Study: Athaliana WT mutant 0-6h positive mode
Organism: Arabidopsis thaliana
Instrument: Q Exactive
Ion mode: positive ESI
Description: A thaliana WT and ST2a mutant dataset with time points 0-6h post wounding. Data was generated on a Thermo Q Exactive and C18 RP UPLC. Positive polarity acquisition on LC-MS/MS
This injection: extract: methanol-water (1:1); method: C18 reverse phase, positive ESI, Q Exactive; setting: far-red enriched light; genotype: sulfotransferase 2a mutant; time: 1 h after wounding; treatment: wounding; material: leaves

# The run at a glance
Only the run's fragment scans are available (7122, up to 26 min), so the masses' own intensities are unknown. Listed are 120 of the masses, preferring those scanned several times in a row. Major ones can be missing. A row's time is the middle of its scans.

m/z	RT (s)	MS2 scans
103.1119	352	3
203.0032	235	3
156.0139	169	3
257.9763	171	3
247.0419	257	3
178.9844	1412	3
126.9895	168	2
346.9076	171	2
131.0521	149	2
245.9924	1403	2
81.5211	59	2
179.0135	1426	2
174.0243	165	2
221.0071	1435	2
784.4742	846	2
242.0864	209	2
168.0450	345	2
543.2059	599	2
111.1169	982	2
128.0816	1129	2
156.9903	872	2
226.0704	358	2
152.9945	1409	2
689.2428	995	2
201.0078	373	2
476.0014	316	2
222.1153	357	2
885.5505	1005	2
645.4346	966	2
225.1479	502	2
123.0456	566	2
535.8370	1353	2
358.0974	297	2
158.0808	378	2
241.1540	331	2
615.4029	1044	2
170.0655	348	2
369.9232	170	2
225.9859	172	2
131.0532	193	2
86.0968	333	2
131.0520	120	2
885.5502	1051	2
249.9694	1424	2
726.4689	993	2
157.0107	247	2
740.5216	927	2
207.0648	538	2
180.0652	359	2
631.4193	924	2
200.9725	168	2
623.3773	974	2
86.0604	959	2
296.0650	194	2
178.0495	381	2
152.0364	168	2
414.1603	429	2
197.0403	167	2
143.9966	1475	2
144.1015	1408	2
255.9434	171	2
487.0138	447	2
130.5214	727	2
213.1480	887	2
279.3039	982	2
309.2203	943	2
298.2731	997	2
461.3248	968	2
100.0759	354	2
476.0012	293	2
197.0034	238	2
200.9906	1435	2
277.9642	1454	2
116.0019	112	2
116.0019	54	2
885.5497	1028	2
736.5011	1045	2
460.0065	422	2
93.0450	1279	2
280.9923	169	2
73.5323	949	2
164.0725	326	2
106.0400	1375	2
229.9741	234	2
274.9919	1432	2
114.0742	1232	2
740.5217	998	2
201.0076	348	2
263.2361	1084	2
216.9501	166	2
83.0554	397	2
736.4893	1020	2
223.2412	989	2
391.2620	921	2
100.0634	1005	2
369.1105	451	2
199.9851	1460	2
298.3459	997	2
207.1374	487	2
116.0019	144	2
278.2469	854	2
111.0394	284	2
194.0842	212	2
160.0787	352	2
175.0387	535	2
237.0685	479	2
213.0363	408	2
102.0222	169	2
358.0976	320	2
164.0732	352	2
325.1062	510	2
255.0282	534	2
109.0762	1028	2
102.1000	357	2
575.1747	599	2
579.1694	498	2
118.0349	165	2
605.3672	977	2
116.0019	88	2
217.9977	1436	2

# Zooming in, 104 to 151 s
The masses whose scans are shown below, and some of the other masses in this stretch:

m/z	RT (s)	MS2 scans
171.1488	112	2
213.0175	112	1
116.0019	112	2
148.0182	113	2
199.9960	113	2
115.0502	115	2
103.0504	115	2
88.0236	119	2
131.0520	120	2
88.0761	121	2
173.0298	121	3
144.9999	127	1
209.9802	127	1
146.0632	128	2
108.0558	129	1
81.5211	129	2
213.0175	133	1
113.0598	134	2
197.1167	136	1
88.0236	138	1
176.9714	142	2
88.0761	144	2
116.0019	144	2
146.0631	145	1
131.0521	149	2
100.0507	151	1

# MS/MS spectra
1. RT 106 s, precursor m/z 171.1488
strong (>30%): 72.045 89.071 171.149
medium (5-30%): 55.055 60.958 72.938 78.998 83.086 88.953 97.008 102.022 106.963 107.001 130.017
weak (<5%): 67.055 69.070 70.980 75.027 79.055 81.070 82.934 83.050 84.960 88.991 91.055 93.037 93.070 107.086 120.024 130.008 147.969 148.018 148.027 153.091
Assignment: Ion C9H19N2O+, likely [M+H]+ of C9H18N2O; structure open.
Peak assignments:
- 171.149 precursor
- 89.071 C3H9N2O+ loss of C6H10
- 83.086 C6H11+ loss of C3H8N2O
- 72.045 C3H6NO+ loss of C6H13N
- 55.055 C4H7+
Candidates for C9H18N2O [M+H]+, with the chance of each:
- 3-Cyclohexyl-1,1-dimethylurea, CN(C)C(=O)NC1CCCCC1, p=0.36
- something else, p=0.64

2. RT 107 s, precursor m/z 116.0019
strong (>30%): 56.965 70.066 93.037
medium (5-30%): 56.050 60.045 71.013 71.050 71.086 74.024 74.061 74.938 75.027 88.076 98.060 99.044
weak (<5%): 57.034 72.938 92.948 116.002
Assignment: Not annotated.

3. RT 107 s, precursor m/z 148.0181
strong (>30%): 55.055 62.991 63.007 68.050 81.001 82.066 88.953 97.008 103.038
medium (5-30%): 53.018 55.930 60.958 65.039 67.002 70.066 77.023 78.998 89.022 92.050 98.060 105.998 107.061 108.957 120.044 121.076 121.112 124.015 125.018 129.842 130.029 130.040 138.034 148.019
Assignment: Fragments with one fitting formula: 68.050 C4H6N+, 65.039 C5H5+, 55.055 C4H7+.

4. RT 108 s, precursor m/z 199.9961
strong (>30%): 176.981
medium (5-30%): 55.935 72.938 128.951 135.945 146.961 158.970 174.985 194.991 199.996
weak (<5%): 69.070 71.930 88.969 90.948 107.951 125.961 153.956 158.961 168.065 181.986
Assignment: Likely inorganic or metal-containing ion.

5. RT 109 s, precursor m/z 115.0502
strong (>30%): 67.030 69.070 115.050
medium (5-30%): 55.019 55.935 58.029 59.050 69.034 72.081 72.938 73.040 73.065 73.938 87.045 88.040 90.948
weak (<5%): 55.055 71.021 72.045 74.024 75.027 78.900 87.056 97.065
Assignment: Ion formula probably C4H7N2O2+.
Peak assignments:
- 115.050 precursor
- 88.040 C3H6NO2+ loss of HCN
- 74.024 C2H4NO2+ loss of C2H3N
- 73.040 C2H5N2O+ loss of C2H2O
- 72.045 C3H6NO+ loss of HNCO
- 67.030 C3H3N2+ loss of CH4O2
- 59.050 C3H7O+ loss of CN2O
- 58.029 C2H4NO+ loss of C2H3NO
- 55.019 C3H3O+ loss of CH4N2O

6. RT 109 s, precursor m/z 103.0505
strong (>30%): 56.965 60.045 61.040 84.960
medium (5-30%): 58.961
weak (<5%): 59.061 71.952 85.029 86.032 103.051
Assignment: Neutral losses: C2H2O to 61.040, HNCO to 60.045. Fragments with one fitting formula: 60.045 C2H6NO+.

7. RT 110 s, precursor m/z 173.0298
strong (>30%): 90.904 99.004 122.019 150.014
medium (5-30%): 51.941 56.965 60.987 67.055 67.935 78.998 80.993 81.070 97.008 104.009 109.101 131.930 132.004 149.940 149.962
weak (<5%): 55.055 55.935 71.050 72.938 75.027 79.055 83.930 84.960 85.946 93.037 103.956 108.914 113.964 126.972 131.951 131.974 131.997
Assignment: No confident match or formula.

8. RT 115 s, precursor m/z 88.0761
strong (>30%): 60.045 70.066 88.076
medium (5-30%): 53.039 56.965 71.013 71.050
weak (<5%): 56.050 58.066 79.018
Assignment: Ion C4H10NO+, likely [M+H]+ of C4H9NO; structure open.
Peak assignments:
- 88.076 precursor
- 71.050 C4H7O+ loss of NH3
- 70.066 C4H8N+ loss of H2O
- 60.045 C2H6NO+ loss of C2H4
- 53.039 C4H5+ loss of H2O + NH3
Candidates for C4H9NO [M+H]+, with the chance of each:
- N-ethylacetamide, CCNC(C)=O, p=0.41
- 3-methylazetidin-2-ol, CC1CNC1O, p=0.06
- 1-methylazetidin-2-ol, CN1CCC1O, p=0.06
- 2-methylazetidin-2-ol, CC1(O)CCN1, p=0.04
- something else, p=0.43

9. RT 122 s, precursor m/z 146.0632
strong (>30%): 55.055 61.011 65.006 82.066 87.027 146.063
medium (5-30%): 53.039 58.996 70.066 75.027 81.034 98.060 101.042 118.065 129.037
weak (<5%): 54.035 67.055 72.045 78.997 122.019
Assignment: Ion formula C6H12NOS+; adduct and structure open.
Peak assignments:
- 146.063 precursor
- 129.037 C6H9OS+ loss of NH3
- 101.042 C5H9S+ loss of CH3NO
- 98.060 C5H8NO+ loss of CH4S
- 87.027 C4H7S+ loss of C2H5NO
- 82.066 C5H8N+ loss of CH4OS
- 81.034 C5H5O+
- 75.027 C3H7S+ loss of C3H5NO
- 70.066 C4H8N+ loss of C2H4OS
- 65.006 CH5OS+ loss of C5H7N
- 61.011 C2H5S+ loss of C4H7NO
- 58.996 C2H3S+ loss of C4H9NO
- 55.055 C4H7+ loss of C2H5NOS
- 54.035 C3H4N+ loss of C3H8OS
- 53.039 C4H5+ loss of C2H7NOS

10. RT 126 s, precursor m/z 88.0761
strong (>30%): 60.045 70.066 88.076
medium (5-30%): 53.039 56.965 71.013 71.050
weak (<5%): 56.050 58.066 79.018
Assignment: Ion C4H10NO+, likely [M+H]+ of C4H9NO; structure open.
Peak assignments:
- 88.076 precursor
- 71.050 C4H7O+ loss of NH3
- 70.066 C4H8N+ loss of H2O
- 60.045 C2H6NO+ loss of C2H4
- 53.039 C4H5+ loss of H2O + NH3
Candidates for C4H9NO [M+H]+, with the chance of each:
- N-ethylacetamide, CCNC(C)=O, p=0.41
- 3-methylazetidin-2-ol, CC1CNC1O, p=0.06
- 1-methylazetidin-2-ol, CN1CCC1O, p=0.06
- 2-methylazetidin-2-ol, CC1(O)CCN1, p=0.04
- something else, p=0.43

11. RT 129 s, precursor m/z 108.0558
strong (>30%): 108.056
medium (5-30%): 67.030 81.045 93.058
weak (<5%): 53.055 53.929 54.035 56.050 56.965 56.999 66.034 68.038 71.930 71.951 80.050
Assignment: Ion formula C5H6N3+; adduct and structure open.
Peak assignments:
- 108.056 precursor
- 81.045 C4H5N2+ loss of HCN
- 67.030 C3H3N2+ loss of C2H3N
- 66.034 C4H4N+ loss of CH2N2
- 54.035 C3H4N+ loss of C2H2N2

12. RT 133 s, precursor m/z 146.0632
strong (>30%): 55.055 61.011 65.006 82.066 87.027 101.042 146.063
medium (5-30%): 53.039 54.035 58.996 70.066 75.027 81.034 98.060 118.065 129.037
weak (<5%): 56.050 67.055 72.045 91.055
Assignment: Ion formula C6H12NOS+; adduct and structure open. Class: Sulfoxides.
Peak assignments:
- 146.063 precursor
- 129.037 C6H9OS+ loss of NH3
- 101.042 C5H9S+ loss of CH3NO
- 98.060 C5H8NO+ loss of CH4S
- 87.027 C4H7S+ loss of C2H5NO
- 82.066 C5H8N+ loss of CH4OS
- 81.034 C5H5O+
- 75.027 C3H7S+ loss of C3H5NO
- 70.066 C4H8N+ loss of C2H4OS
- 65.006 CH5OS+ loss of C5H7N
- 61.011 C2H5S+ loss of C4H7NO
- 58.996 C2H3S+ loss of C4H9NO
- 55.055 C4H7+ loss of C2H5NOS
- 54.035 C3H4N+ loss of C3H8OS
- 53.039 C4H5+ loss of C2H7NOS

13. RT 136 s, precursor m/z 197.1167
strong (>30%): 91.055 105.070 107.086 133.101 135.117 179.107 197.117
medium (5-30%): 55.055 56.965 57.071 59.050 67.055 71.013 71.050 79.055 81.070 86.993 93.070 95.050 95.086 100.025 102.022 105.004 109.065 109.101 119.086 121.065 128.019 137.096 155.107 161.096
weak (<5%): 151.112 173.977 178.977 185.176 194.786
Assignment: C11H16O3, [M+H]+: Loliolide or an isomer (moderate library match). CC1(C)CC(O)CC2(C)OC(=O)C=C12.
Peak assignments:
- 197.117 precursor
- 179.107 C11H15O2+ loss of H2O
- 161.096 C11H13O+ loss of 2 H2O
- 151.112 C10H15O+ loss of CH2O2
- 137.096 C9H13O+ loss of C2H4O2
- 135.117 C10H15+ loss of CH2O3
- 133.101 C10H13+ loss of CH2O2 + H2O
- 121.065 C8H9O+ loss of C3H8O2
- 119.086 C9H11+ loss of C2H6O3
- 109.101 C8H13+ loss of C3H4O3
- 109.065 C7H9O+ loss of C4H8O2
- 107.086 C8H11+ loss of C3H6O3
- 105.070 C8H9+ loss of C3H8O3
- 95.086 C7H11+
- 95.050 C6H7O+
- 93.070 C7H9+
- 91.055 C7H7+
- 81.070 C6H9+
- 79.055 C6H7+

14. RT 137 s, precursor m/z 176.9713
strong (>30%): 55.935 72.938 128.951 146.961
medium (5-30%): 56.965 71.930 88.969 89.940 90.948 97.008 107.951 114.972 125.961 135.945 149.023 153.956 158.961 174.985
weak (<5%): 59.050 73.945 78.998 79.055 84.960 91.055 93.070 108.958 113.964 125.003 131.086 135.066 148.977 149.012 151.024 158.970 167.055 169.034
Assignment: Likely inorganic or metal-containing ion.

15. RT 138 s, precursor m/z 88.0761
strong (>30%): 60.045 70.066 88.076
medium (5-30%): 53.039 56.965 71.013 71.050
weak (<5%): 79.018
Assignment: Ion C4H10NO+, likely [M+H]+ of C4H9NO; structure open.
Peak assignments:
- 88.076 precursor
- 71.050 C4H7O+ loss of NH3
- 70.066 C4H8N+ loss of H2O
- 60.045 C2H6NO+ loss of C2H4
- 53.039 C4H5+ loss of H2O + NH3
Candidates for C4H9NO [M+H]+, with the chance of each:
- N-ethylacetamide, CCNC(C)=O, p=0.41
- 3-methylazetidin-2-ol, CC1CNC1O, p=0.06
- 1-methylazetidin-2-ol, CN1CCC1O, p=0.06
- 2-methylazetidin-2-ol, CC1(O)CCN1, p=0.04
- something else, p=0.43

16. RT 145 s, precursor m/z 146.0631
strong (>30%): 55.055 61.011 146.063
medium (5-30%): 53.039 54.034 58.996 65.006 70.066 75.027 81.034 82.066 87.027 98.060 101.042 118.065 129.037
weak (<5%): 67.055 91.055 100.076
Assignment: Ion formula C6H12NOS+; adduct and structure open.
Peak assignments:
- 146.063 precursor
- 129.037 C6H9OS+ loss of NH3
- 101.042 C5H9S+ loss of CH3NO
- 98.060 C5H8NO+ loss of CH4S
- 87.027 C4H7S+ loss of C2H5NO
- 82.066 C5H8N+ loss of CH4OS
- 81.034 C5H5O+
- 75.027 C3H7S+ loss of C3H5NO
- 70.066 C4H8N+ loss of C2H4OS
- 67.055 C5H7+ loss of CH5NOS
- 65.006 CH5OS+ loss of C5H7N
- 61.011 C2H5S+ loss of C4H7NO
- 58.996 C2H3S+ loss of C4H9NO
- 55.055 C4H7+ loss of C2H5NOS
- 54.034 C3H4N+ loss of C3H8OS
- 53.039 C4H5+ loss of C2H7NOS

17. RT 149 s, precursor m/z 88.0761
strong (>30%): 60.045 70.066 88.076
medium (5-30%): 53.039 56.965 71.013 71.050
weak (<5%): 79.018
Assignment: Ion C4H10NO+, likely [M+H]+ of C4H9NO; structure open.
Peak assignments:
- 88.076 precursor
- 71.050 C4H7O+ loss of NH3
- 70.066 C4H8N+ loss of H2O
- 60.045 C2H6NO+ loss of C2H4
- 53.039 C4H5+ loss of H2O + NH3
Candidates for C4H9NO [M+H]+, with the chance of each:
- N-ethylacetamide, CCNC(C)=O, p=0.41
- 3-methylazetidin-2-ol, CC1CNC1O, p=0.06
- 1-methylazetidin-2-ol, CN1CCC1O, p=0.06
- 2-methylazetidin-2-ol, CC1(O)CCN1, p=0.04
- something else, p=0.43

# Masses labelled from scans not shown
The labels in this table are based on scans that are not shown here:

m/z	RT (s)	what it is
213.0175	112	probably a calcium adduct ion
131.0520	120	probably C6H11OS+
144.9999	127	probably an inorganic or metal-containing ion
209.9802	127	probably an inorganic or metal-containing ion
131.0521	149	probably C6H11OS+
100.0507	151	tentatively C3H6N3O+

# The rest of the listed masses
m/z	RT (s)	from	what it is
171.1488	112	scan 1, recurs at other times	probably C9H18N2O [M+H]+ (perhaps background, or a peak's tail)
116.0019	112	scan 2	not assigned
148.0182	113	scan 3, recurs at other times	not assigned (perhaps background, or a peak's tail)
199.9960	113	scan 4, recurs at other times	probably an inorganic or metal-containing ion (perhaps background, or a peak's tail)
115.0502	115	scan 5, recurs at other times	tentatively C4H7N2O2+ (perhaps background, or a peak's tail)
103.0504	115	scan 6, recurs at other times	not assigned (perhaps background, or a peak's tail)
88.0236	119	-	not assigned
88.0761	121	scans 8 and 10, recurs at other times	probably C4H9NO [M+H]+ (perhaps background, or a peak's tail)
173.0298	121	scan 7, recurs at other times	not assigned (perhaps background, or a peak's tail)
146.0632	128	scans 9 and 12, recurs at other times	C6H12NOS+ (perhaps background, or a peak's tail)
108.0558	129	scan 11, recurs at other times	C5H6N3+ (perhaps background, or a peak's tail)
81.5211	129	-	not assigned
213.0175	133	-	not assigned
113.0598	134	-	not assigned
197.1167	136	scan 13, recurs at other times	tentatively Loliolide or an isomer, C11H16O3 [M+H]+ (perhaps background, or a peak's tail)
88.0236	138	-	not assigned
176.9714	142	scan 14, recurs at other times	probably an inorganic or metal-containing ion (perhaps background, or a peak's tail)
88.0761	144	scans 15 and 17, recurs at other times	probably C4H9NO [M+H]+ (perhaps background, or a peak's tail)
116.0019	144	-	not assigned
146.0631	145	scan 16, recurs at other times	C6H12NOS+ (perhaps background, or a peak's tail)